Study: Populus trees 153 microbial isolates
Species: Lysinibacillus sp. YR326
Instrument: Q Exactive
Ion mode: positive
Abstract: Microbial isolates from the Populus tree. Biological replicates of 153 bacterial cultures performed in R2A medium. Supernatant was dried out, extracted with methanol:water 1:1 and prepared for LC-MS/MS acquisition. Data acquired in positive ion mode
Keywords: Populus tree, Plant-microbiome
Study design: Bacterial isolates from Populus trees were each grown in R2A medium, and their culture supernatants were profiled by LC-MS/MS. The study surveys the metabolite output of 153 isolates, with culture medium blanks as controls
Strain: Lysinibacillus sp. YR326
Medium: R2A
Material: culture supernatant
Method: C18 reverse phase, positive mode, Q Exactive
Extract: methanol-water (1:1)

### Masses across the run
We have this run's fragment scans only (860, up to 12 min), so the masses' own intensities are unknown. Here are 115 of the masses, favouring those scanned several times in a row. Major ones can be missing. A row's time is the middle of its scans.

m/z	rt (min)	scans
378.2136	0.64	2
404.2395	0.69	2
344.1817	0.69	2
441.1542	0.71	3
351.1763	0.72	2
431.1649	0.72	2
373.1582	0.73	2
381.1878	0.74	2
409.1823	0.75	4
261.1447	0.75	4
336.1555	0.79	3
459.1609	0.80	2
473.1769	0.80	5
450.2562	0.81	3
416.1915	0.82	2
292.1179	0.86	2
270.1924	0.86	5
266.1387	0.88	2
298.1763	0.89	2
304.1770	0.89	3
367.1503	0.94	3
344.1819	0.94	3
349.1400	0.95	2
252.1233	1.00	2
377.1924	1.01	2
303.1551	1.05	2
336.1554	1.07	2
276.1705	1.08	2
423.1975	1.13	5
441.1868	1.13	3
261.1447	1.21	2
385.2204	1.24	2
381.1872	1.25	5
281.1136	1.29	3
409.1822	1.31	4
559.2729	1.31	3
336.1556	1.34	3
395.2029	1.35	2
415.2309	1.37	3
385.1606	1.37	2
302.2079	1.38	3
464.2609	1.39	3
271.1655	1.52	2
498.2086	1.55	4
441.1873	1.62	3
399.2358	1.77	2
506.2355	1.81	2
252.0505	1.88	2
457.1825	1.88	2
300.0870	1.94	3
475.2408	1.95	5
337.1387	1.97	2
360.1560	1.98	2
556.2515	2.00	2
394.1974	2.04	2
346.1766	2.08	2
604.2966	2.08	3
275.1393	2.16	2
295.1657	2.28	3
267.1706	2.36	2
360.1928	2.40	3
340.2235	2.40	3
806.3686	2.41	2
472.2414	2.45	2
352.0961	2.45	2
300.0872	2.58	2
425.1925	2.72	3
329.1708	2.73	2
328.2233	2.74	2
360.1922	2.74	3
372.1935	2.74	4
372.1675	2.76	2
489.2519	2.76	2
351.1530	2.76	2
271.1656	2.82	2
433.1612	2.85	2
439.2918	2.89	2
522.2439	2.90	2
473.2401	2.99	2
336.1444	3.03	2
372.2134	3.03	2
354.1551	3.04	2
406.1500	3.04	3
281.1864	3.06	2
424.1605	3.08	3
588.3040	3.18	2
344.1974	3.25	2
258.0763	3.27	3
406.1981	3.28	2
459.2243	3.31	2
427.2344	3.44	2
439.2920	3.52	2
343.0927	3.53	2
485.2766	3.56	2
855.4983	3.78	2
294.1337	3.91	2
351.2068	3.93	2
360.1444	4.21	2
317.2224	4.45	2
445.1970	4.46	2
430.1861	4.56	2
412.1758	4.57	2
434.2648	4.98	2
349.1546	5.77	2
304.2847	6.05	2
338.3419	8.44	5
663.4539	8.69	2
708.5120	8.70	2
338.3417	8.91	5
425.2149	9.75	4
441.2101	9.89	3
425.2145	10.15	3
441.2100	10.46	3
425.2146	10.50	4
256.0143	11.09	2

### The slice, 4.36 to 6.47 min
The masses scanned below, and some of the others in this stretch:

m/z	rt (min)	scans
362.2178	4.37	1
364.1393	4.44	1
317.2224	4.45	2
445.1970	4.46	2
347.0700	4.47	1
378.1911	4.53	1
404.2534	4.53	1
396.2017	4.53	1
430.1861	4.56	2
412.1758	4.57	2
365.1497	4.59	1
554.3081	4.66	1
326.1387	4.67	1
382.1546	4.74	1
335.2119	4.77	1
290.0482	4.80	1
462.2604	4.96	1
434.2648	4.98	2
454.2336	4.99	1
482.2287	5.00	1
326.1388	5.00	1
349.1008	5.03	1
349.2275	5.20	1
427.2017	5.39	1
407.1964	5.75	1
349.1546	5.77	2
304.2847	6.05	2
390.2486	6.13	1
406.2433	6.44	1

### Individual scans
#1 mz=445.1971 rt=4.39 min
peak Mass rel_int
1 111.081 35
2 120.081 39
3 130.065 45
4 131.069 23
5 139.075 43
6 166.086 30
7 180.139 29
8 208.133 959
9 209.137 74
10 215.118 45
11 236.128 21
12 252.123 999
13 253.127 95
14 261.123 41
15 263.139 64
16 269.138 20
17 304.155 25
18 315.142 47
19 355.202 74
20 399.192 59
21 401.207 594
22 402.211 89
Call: Fragment formulas: 401.207 C22H29N2O5+, 355.202 C21H27N2O3+, 252.123 C13H18NO4+, 208.133 C12H18NO2+. C23H29N2O7+; most likely C23H28N2O7 as [M+H]+. No structure assigned. Likely class: Carboxylic acids and derivatives.

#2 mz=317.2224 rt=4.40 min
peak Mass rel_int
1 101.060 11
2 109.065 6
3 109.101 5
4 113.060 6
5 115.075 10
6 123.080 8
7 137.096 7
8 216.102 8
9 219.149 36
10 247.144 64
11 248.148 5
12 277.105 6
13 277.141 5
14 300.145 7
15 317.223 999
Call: Ion formula probably C19H29N2O2+. This scan alone may not settle the call.

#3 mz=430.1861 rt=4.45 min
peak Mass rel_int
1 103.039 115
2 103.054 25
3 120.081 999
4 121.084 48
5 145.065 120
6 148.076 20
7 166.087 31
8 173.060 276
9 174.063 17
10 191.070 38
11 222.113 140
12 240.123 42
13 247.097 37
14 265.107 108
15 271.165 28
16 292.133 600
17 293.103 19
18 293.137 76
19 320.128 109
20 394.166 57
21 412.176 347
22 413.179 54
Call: Peaks explained: 412.176 C23H26NO6+, 292.133 C19H18NO2+, 222.113 C12H16NO3+, 173.060 C11H9O2+, 145.065 C10H9O+, 103.039 C4H7O3+. C23H28NO7+; most likely C23H27NO7 as [M+H]+. No structure assigned. Likely class: Carboxylic acids and derivatives.

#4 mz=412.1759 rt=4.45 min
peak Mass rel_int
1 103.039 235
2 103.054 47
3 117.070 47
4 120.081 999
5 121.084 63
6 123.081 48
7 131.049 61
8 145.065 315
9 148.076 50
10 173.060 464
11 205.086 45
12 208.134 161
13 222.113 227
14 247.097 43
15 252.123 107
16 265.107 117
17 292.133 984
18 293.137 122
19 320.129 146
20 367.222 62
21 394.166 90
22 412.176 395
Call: Elutes with scan 3, and the two masses fit one molecule, C23H27NO7, as [M+H]+ there and [M+H-H2O]+ here. So this ion is probably C23H26NO6+.

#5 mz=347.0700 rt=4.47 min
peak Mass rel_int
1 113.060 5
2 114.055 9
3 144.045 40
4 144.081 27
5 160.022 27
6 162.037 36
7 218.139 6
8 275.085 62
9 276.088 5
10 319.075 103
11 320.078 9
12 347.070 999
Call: Neutral losses: CO to 319.075. Ranked ion formulas (unconfirmed): C16H15N2O5S+ 0.89. The first would be C16H14N2O5S as [M+H]+. If C16H15N2O5S+: assigned ions: 319.075 C15H15N2O4S+, 275.085 C14H15N2O2S+, 144.045 C9H6NO+.

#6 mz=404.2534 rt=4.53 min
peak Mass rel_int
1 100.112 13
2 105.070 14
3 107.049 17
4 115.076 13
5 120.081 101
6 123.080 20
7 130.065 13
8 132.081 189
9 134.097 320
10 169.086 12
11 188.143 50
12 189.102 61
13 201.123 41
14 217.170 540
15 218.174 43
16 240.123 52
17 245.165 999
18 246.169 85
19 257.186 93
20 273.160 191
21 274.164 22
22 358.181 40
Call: Assigned product ions: 245.165 C15H21N2O+, 217.170 C14H21N2+. C22H34N3O4+; most likely C22H33N3O4 as [M+H]+. No structure assigned. Likely class: Carboxylic acids and derivatives.

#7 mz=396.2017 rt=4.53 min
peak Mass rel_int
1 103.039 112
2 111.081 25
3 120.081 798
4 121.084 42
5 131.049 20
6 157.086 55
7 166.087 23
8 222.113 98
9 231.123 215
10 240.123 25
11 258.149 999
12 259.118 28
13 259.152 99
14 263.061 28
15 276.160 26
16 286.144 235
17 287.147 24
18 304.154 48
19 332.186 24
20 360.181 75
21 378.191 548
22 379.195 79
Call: Fragment formulas: 378.191 C20H28NO6+, 286.144 C17H20NO3+, 258.149 C16H20NO2+, 231.123 C11H19O5+, 222.113 C12H16NO3+, 103.039 C4H7O3+. C20H30NO7+; most likely C20H29NO7 as [M+H]+. No structure assigned. Likely class: Carboxylic acids and derivatives.

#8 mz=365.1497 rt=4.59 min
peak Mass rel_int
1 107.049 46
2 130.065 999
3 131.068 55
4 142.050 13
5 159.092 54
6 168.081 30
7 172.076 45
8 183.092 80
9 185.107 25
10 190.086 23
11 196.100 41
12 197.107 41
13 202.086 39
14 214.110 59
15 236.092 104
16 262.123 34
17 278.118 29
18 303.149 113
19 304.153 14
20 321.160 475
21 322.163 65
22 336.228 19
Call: Neutral losses: CO2 to 321.160. Fragments: 321.160 C20H21N2O2+, 303.149 C20H19N2O+, 130.065 C9H8N+. Ion formula probably C21H21N2O4+.

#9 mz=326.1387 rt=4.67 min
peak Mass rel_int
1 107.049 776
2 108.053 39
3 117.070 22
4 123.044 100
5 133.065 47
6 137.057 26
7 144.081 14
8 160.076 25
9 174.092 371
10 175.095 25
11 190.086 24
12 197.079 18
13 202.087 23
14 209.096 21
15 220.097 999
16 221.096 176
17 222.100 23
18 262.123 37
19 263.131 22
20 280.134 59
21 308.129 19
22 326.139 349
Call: Assigned product ions: 280.134 C18H18NO2+, 221.096 C16H13O+, 220.097 C12H14NO3+, 174.092 C11H12NO+, 123.044 C7H7O2+, 107.049 C7H7O+. C19H20NO4+; most likely C19H19NO4 as [M+H]+. No structure assigned.

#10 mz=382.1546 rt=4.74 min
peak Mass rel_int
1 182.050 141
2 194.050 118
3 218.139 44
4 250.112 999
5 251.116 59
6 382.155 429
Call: Neutral losses: C5H8O4 to 250.112. Assigned product ions: 250.112 C11H16N5S+, 218.139 C10H20NO4+, 194.050 C7H8N5S+, 182.050 C6H8N5S+. Likely CSc1nc(NCC=C(C)C)c2ncn(C3OC(CO)C(O)C3O)c2n1 (C16H23N5O4S, [M+H]+). Likely class: Purine nucleosides.
Candidates for C16H23N5O4S [M+H]+, with the chance of each: CSc1nc(NCC=C(C)C)c2ncn(C3OC(CO)C(O)C3O)c2n1, p=74%; none of these, p=26%

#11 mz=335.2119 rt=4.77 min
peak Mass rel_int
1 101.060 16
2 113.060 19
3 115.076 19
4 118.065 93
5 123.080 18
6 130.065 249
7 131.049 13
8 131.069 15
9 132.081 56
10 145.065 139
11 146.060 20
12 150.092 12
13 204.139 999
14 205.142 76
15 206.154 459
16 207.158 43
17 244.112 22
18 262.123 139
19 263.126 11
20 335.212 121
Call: Assigned product ions: 206.154 C13H20NO+, 204.139 C13H18NO+, 145.065 C10H9O+, 130.065 C9H8N+. Ion formula probably C22H27N2O+.
Candidates for C22H26N2O [M+H]+, with the chance of each: 3-[2-[4-(3-methylphenoxy)piperidin-1-yl]ethyl]-1H-indole, Cc1cccc(OC2CCN(CCc3c[nH]c4ccccc34)CC2)c1, p=11%; CCc1cc2c(cc1OC)CCN(C)C2Cc1c[nH]c2ccccc12, p=5%; none of these, p=84%

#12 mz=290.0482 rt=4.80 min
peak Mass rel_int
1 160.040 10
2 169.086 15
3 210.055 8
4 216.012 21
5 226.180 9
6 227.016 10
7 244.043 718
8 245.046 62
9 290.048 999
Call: Neutral losses: CH2O2 to 244.043. C14H12NO4S+; most likely C14H11NO4S as [M+H]+. No structure assigned.

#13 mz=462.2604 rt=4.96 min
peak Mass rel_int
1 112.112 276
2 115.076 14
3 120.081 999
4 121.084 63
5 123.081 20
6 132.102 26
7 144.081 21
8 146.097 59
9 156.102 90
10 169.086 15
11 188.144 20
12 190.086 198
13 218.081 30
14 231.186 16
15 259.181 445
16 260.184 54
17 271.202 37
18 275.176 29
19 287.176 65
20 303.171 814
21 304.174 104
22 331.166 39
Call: Neutral losses: C8H13NO5 to 259.181. Peaks explained: 303.171 C17H23N2O3+, 259.181 C16H23N2O+. C24H36N3O6+; most likely C24H35N3O6 as [M+H]+. No structure assigned. Likely class: Carboxylic acids and derivatives.

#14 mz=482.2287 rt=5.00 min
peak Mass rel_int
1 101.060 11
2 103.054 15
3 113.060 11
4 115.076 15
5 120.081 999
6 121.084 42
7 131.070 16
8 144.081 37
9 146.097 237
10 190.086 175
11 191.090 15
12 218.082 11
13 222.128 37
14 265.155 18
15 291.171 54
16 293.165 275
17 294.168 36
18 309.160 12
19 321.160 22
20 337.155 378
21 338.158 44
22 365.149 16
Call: Fragments: 337.155 C20H21N2O3+, 293.165 C19H21N2O+. C26H32N3O6+; most likely C26H31N3O6 as [M+H]+. No structure assigned.

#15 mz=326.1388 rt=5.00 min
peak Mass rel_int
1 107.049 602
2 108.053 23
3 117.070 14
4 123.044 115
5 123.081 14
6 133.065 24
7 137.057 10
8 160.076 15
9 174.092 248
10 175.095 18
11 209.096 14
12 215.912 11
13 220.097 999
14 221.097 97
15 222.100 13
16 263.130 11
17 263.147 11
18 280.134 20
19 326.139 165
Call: Assigned product ions: 220.097 C12H14NO3+, 174.092 C11H12NO+, 107.049 C7H7O+. C19H20NO4+; most likely C19H19NO4 as [M+H]+. No structure assigned.

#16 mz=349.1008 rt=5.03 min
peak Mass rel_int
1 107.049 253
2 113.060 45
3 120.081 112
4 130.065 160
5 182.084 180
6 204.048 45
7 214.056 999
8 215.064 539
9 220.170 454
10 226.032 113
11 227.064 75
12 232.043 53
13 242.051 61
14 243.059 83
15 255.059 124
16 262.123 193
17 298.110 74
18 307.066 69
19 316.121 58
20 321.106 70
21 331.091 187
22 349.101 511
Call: Neutral losses: H2O to 331.091. Assigned product ions: 262.123 C18H16NO+, 215.064 C12H11N2S+, 107.049 C7H7O+. C20H17N2O2S+; most likely C20H16N2O2S as [M+H]+. No structure assigned.
Candidates for C20H16N2O2S [M+H]+, with the chance of each: Cn1c(=NC(=O)COc2ccccc2)sc2ccc3ccccc3c21, p=20%; none of these, p=80%

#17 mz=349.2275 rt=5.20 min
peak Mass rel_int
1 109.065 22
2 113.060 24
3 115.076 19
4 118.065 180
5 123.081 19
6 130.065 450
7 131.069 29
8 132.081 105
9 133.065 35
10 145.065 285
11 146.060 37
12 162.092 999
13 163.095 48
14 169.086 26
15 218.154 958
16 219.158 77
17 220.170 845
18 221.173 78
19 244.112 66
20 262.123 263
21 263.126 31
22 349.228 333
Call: Peaks explained: 220.170 C14H22NO+, 218.154 C14H20NO+, 162.092 C10H12NO+. Ion formula probably C23H29N2O+.

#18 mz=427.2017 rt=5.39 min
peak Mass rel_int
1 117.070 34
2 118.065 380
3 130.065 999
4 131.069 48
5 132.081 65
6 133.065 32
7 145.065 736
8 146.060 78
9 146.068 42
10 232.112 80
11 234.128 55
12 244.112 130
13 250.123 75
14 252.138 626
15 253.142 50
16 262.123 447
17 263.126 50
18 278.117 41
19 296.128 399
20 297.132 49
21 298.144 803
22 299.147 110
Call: Ranked ion formulas (unconfirmed): C27H27N2O3+ 0.51; C19H31N4O5S+ 0.12. The first would be C27H26N2O3 as [M+H]+. If C27H27N2O3+: assigned product ions: 298.144 C18H20NO3+, 296.128 C18H18NO3+, 262.123 C18H16NO+, 252.138 C17H18NO+, 145.065 C10H9O+, 130.065 C9H8N+.

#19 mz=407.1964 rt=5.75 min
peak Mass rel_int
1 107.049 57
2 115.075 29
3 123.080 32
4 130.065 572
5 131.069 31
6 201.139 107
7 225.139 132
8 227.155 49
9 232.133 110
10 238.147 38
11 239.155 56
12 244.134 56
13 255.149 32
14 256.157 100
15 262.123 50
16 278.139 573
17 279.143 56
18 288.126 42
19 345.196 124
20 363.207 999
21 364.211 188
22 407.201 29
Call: Neutral losses: CO2 to 363.207. Peaks explained: 363.207 C23H27N2O2+, 278.139 C15H20NO4+, 130.065 C9H8N+. C24H27N2O4+; most likely C24H26N2O4 as [M+H]+. No structure assigned.

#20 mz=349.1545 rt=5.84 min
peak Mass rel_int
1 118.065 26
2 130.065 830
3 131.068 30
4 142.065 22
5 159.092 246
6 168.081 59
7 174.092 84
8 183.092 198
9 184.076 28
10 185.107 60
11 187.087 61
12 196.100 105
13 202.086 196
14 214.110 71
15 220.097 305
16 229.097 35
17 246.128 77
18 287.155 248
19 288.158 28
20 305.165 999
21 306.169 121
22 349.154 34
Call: Neutral losses: CO2 to 305.165. Peaks explained: 305.165 C20H21N2O+, 220.097 C12H14NO3+, 130.065 C9H8N+. C21H21N2O3+; most likely C21H20N2O3 as [M+H]+. No structure assigned.

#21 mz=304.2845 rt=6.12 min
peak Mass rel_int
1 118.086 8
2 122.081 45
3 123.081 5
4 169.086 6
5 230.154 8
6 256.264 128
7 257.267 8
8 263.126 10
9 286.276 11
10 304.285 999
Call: Fragment formulas: 256.264 C16H34NO+, 123.081 C8H11O+, 122.081 C4H12NO3+, 118.086 C5H12NO2+. [M+H]+ of C17H37NO3; a weak lead is N,N-bis(2-hydroxyethyl)tridecan-1-amine oxide, CCCCCCCCCCCCC[N+]([O-])(CCO)CCO or something close to it. Likely class: Organonitrogen compounds.

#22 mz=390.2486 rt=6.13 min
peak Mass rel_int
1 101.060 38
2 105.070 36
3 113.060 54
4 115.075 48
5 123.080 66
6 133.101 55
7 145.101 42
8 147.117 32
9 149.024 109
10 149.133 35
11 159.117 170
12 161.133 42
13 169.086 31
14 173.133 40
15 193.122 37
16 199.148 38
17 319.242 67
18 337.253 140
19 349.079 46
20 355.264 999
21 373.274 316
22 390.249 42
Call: Ion formula probably C19H36NO7+. This scan alone may not settle the call. Much of the strong signal is not assigned to this ion.

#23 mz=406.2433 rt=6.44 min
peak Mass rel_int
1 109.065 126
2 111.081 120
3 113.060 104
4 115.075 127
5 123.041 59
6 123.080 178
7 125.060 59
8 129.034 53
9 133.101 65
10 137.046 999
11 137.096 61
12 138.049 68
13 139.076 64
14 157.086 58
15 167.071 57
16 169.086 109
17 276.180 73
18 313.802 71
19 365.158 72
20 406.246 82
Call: Low-mass fragments fit 137.046 C5H5N4O+, 123.080 C8H11O+, 115.075 C6H11O2+, 111.081 C7H11O+, 109.065 C7H9O+.

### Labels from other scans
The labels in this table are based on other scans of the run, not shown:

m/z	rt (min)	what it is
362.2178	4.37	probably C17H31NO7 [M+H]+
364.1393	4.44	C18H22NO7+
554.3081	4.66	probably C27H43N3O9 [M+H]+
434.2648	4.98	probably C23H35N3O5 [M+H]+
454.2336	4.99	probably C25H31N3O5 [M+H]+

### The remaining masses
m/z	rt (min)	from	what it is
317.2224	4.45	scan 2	tentatively C19H29N2O2+
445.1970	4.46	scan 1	probably C23H28N2O7 [M+H]+
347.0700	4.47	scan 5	unknown
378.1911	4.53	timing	probably [M+H-H2O]+ of the molecule that gives 396.2017 (C20H29NO7)
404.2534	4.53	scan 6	probably C22H33N3O4 [M+H]+
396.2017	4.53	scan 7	probably C20H29NO7 [M+H]+
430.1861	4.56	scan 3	probably C23H27NO7 [M+H]+
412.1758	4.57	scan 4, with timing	probably [M+H-H2O]+ of the molecule that gives 430.1861 (C23H27NO7)
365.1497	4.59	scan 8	tentatively C21H21N2O4+
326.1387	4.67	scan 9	probably C19H19NO4 [M+H]+
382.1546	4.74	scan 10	likely CSc1nc(NCC=C(C)C)c2ncn(C3OC(CO)C(O)C3O)c2n1, C16H23N5O4S [M+H]+
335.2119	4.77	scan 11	tentatively C22H27N2O+
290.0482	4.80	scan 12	probably C14H11NO4S [M+H]+
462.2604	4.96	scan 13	probably C24H35N3O6 [M+H]+
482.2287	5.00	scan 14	probably C26H31N3O6 [M+H]+
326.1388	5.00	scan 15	probably C19H19NO4 [M+H]+
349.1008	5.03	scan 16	probably C20H16N2O2S [M+H]+
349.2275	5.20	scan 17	tentatively C23H29N2O+
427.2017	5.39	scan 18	unknown
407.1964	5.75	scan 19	probably C24H26N2O4 [M+H]+
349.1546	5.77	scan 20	probably C21H20N2O3 [M+H]+
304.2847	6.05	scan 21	tentatively N,N-bis(2-hydroxyethyl)tridecan-1-amine oxide or an isomer, C17H37NO3 [M+H]+, usually a lab contaminant
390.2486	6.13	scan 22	tentatively C19H36NO7+ (the spectrum may be mixed)
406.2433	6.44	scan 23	unknown

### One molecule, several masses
- At 4.53 min, 2 masses probably come from one molecule, C20H29NO7: 396.2017 [M+H]+ and 378.1911 [M+H-H2O]+.
- At 4.56 min, 2 masses probably come from one molecule, C23H27NO7: 430.1861 [M+H]+ and 412.1758 [M+H-H2O]+.